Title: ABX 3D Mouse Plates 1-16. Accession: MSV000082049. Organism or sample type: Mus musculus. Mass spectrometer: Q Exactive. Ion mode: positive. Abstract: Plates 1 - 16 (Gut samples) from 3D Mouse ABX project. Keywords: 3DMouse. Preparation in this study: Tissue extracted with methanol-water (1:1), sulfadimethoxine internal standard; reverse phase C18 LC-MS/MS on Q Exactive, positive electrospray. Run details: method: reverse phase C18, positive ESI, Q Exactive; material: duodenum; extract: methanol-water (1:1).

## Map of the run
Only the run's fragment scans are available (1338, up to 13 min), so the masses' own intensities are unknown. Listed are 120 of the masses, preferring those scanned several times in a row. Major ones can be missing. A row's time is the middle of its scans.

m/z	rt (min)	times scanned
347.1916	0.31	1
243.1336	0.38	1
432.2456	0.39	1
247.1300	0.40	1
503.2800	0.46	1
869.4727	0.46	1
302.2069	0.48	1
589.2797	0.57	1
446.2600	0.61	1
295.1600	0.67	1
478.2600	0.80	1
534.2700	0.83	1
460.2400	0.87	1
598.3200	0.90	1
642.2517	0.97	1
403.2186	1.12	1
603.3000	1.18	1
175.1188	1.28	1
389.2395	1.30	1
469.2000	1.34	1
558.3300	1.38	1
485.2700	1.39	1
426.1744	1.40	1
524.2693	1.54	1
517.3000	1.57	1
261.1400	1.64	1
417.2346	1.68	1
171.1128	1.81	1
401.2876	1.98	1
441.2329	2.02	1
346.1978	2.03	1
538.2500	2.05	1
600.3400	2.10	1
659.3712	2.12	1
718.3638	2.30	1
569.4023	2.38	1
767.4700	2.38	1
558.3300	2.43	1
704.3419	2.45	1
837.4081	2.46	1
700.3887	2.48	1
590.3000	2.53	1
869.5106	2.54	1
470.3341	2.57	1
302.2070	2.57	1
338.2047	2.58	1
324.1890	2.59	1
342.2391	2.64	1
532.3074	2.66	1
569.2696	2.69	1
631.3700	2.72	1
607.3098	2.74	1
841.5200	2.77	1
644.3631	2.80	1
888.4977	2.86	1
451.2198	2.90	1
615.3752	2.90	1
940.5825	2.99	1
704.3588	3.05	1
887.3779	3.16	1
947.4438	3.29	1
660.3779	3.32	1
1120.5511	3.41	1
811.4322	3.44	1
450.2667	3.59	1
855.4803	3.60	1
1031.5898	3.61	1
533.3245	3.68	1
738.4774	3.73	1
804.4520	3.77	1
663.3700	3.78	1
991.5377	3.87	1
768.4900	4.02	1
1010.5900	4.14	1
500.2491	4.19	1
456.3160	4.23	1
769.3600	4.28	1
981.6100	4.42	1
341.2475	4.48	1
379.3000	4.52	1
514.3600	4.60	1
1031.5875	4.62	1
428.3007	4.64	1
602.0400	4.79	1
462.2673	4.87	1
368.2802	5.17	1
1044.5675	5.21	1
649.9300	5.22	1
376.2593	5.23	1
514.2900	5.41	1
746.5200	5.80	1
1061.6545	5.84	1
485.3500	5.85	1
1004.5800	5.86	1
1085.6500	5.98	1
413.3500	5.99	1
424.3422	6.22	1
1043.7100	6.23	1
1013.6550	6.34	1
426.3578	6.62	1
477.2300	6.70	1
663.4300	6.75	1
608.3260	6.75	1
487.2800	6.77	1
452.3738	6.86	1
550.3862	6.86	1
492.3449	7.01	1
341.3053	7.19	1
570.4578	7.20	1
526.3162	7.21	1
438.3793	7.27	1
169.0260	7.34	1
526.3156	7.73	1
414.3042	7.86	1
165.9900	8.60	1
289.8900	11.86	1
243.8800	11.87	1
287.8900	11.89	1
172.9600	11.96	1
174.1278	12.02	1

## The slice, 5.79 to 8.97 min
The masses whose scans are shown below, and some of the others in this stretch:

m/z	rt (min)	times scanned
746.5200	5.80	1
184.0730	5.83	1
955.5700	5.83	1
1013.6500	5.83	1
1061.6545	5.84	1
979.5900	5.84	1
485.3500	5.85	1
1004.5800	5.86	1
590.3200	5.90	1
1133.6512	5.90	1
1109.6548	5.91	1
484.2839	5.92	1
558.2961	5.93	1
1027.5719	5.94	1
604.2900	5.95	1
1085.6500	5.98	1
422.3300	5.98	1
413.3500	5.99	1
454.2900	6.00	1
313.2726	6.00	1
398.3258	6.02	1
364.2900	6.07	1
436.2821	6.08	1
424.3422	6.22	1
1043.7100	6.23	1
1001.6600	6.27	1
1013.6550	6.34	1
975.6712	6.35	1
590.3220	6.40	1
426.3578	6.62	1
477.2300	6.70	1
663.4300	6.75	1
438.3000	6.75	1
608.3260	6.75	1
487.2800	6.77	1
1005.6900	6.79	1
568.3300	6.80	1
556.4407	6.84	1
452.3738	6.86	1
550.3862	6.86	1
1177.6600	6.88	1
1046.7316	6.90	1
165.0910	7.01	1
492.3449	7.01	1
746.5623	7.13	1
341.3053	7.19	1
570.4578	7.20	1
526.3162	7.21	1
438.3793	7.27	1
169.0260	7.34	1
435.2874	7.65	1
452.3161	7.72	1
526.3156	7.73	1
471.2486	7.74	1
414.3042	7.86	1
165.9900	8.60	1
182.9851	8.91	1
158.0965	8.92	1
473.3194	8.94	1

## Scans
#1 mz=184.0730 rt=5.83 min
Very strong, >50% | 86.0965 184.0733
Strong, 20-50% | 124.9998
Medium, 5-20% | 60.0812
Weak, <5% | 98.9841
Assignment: The ion is C5H15NO4P+. (p = 1.00)

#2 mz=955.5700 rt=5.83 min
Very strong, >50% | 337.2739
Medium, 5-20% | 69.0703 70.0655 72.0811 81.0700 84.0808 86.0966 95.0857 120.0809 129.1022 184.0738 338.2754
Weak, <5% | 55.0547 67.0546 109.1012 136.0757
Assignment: Small ions: 95.0857 C7H11+, 86.0966 C5H12N+, 81.0700 C6H9+, 72.0811 C4H10N+, 70.0655 C4H8N+. No formula scored well. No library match.

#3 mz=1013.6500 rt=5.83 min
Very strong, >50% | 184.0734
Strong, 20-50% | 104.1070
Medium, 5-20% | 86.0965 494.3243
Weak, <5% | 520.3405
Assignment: A weak lead: LPC 16:0, C24H50NO7P, [2M+Na]+. Another ion of the same compound would help confirm this. (p = 0.58)

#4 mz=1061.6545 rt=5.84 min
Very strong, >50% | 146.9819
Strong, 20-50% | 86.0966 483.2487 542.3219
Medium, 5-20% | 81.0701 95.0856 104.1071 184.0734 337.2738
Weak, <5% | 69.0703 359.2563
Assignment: The ion is C52H100N2NaO14P2+. (p = 0.90) Likely class: Glycerophospholipids.

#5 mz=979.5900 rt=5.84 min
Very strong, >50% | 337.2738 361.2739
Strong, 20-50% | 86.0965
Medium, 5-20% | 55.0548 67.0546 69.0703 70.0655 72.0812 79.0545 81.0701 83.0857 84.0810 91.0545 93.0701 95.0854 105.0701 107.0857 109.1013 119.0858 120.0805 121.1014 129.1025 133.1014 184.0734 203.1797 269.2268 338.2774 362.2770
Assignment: Small ions: 95.0854 C7H11+, 86.0965 C5H12N+, 81.0701 C6H9+, 72.0812 C4H10N+, 70.0655 C4H8N+. Commonly read as 70.0655 (proline immonium), though other structures fit. No formula scored well. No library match.

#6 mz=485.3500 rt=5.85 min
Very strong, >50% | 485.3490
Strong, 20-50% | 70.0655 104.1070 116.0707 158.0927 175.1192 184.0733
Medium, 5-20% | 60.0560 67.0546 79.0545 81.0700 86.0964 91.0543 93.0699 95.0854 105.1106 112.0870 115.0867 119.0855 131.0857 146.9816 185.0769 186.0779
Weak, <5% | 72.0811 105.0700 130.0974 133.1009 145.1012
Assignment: Tentative: FA 22:6 amide of arginine (C28H44N4O3, [M+H]+). (N-acyl amide)

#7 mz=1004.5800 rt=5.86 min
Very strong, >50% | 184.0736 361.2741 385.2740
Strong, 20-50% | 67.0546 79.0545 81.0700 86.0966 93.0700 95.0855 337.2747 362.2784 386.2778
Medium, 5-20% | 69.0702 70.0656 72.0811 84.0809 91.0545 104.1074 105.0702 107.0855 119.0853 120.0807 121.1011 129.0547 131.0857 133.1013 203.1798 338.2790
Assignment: Small ions: 95.0855 C7H11+, 93.0700 C7H9+, 86.0966 C5H12N+, 81.0700 C6H9+, 67.0546 C5H7+. No formula scored well. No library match.

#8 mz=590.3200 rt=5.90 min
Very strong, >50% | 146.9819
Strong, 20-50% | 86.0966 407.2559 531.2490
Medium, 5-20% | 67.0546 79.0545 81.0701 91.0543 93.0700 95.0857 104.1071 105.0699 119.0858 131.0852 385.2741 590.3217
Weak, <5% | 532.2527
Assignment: A weak lead: LPC 22:6, C30H50NO7P, [M+Na]+. (p = 0.60)

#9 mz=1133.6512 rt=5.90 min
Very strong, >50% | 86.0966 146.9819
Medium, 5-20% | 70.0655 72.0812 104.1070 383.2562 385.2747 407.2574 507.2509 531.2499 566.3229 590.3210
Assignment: Small ions: 104.1070 C5H14NO+, 86.0966 C5H12N+, 72.0812 C4H10N+, 70.0655 C4H8N+. Commonly read as 104.1070 (choline), though other structures fit. No formula scored well. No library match.

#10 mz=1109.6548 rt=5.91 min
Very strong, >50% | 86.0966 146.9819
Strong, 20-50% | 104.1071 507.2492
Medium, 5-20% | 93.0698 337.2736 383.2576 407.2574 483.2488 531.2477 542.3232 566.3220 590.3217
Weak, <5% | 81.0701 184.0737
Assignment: Tentative composition C56H100N2NaO14P2+. (p = 0.85) Likely class: Glycerophospholipids.

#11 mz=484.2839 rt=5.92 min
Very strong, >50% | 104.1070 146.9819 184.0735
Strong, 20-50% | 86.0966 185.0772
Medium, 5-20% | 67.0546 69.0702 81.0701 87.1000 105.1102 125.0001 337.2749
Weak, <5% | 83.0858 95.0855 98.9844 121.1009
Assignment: Small ions: 104.1070 C5H14NO+, 86.0966 C5H12N+, 81.0701 C6H9+, 69.0702 C5H9+, 67.0546 C5H7+. Commonly read as 104.1070 (choline), though other structures fit. No formula scored well. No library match.

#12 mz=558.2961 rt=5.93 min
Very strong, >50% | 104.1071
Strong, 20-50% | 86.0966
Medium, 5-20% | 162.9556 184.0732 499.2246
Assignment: A weak lead: LPC 18:2, C26H50NO7P, [M+K]+. (p = 0.57)

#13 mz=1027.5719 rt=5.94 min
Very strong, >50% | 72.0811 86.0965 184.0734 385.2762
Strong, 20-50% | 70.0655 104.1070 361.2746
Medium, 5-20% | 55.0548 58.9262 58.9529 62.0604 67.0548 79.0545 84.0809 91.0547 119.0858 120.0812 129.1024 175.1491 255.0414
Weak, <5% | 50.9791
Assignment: Small ions: 104.1070 C5H14NO+, 86.0965 C5H12N+, 72.0811 C4H10N+, 70.0655 C4H8N+, 62.0604 C2H8NO+. Commonly read as 104.1070 (choline), 70.0655 (proline immonium), though other structures fit. No formula scored well. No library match.

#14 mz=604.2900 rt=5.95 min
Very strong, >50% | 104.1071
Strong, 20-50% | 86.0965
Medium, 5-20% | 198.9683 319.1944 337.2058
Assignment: Small ions: 104.1071 C5H14NO+, 86.0965 C5H12N+. Commonly read as 104.1071 (choline), 86.0965 (leucine or isoleucine immonium), though other structures fit. Ranked ion formulas (unconfirmed): C27H46N3O10S+ 0.11. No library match.

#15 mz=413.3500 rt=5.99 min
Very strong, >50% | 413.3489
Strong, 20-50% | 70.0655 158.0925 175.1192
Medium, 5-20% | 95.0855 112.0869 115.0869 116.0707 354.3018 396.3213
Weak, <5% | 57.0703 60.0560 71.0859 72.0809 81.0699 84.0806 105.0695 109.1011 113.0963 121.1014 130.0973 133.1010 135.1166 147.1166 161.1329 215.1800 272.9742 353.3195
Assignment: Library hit: C16:0 N-Acyl Arginine; C22H44N4O3; [M+H]+; CCCCCCCCCCCCCCCC(=O)NC(CCCN=C(N)N)C(=O)O. Branching and double-bond position are not determined by this spectrum.

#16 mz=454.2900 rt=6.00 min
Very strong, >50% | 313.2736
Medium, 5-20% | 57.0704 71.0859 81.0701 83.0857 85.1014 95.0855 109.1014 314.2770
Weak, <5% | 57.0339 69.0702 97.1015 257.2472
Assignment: The ion is C21H45NO7P+. (p = 1.00) Likely class: Glycerophospholipids.

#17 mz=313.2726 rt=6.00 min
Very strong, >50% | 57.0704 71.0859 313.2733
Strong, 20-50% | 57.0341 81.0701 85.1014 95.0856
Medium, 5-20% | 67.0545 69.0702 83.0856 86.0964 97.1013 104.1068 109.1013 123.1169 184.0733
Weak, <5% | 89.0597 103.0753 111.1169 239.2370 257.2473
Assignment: The ion is best explained as C19H37O3+.

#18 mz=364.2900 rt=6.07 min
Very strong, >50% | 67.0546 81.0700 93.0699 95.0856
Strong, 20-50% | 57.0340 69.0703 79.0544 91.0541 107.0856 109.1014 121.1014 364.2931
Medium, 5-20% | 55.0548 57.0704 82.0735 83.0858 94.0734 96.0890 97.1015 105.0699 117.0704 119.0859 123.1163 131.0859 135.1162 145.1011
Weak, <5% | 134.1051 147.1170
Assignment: Small ions: 95.0856 C7H11+, 93.0699 C7H9+, 81.0700 C6H9+, 79.0544 C6H7+, 67.0546 C5H7+. No formula scored well. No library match.

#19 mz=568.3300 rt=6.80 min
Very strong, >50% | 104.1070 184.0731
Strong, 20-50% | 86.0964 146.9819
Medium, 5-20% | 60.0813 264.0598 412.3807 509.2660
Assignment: Small ions: 104.1070 C5H14NO+, 86.0964 C5H12N+, 60.0813 C3H10N+. Commonly read as 104.1070 (choline), though other structures fit. No formula scored well. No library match.

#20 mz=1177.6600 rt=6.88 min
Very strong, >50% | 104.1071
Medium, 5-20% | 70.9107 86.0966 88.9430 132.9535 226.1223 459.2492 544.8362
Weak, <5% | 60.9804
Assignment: Tentative composition C56H104N2NaO18P2+.

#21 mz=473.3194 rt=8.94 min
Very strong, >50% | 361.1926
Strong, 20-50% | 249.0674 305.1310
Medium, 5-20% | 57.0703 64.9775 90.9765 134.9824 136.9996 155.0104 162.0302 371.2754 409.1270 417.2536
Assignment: Ion C29H46O3P+, likely [M+H]+ of C29H45O3P; structure open. (p = 0.89). Likely class: Benzene and substituted derivatives.
Chance of each structure for C29H45O3P [M+H]+: 25% CC(C)(C)c1ccc(OP(C)(=O)Oc2ccc(C(C)(C)C)cc2C(C)(C)C)c(C(C)(C)C)c1; 14% bis(2,4-ditert-butylphenyl) methyl phosphite, COP(Oc1ccc(C(C)(C)C)cc1C(C)(C)C)Oc1ccc(C(C)(C)C)cc1C(C)(C)C; 11% Cc1cc(C(C)(C)C)c(OP(O)Oc2ccc(C(C)(C)C)cc2C(C)(C)C)c(C(C)(C)C)c1; 50% not listed

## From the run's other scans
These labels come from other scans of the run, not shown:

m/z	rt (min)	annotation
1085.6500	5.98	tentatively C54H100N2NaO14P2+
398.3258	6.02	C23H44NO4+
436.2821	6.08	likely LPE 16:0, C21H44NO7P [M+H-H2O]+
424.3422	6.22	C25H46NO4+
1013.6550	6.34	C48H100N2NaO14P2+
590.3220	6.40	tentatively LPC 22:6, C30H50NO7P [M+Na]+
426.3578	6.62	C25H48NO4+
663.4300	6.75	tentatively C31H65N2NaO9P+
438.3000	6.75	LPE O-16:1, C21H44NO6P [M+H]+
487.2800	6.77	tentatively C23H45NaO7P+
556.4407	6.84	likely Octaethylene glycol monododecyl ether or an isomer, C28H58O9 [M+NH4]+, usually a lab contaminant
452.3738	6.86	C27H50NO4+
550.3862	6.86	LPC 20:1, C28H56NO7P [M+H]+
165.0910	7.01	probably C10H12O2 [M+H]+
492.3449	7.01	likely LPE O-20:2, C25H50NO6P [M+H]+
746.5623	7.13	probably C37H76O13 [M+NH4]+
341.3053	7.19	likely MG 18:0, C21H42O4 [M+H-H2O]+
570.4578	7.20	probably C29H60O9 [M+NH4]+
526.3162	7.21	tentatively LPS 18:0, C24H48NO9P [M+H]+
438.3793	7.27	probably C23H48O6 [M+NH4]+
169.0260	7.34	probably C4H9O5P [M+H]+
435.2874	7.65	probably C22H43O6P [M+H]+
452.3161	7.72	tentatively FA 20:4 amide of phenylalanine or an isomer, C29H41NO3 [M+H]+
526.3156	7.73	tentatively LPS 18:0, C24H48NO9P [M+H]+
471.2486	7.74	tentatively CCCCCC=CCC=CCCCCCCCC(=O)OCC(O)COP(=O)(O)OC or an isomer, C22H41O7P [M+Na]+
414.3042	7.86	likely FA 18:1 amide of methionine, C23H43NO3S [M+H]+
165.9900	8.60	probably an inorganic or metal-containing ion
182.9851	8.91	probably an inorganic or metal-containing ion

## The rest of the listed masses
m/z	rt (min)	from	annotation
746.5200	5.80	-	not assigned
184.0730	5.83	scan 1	C5H15NO4P+
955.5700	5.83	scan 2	not assigned
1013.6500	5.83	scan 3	tentatively LPC 16:0, C24H50NO7P [2M+Na]+
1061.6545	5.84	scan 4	C52H100N2NaO14P2+
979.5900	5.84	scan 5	not assigned
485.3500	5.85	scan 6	tentatively FA 22:6 amide of arginine or an isomer, C28H44N4O3 [M+H]+
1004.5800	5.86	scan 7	not assigned
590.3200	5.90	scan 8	tentatively LPC 22:6, C30H50NO7P [M+Na]+
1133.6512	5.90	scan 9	not assigned
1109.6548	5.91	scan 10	tentatively C56H100N2NaO14P2+
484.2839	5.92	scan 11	not assigned
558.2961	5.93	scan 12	tentatively LPC 18:2, C26H50NO7P [M+K]+
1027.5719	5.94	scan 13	not assigned
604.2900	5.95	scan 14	not assigned
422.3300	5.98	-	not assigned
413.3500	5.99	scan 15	putatively C16:0 N-Acyl Arginine or an isomer, C22H44N4O3 [M+H]+
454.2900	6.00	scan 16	C21H45NO7P+
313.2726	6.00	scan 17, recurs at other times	C19H37O3+ (perhaps background, or a peak's tail)
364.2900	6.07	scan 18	not assigned
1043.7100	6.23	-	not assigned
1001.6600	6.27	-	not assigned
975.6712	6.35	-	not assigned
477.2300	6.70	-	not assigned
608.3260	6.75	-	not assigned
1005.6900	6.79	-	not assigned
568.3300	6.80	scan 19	not assigned
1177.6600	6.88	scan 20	tentatively C56H104N2NaO18P2+
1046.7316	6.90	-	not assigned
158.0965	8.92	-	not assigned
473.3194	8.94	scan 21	probably C29H45O3P [M+H]+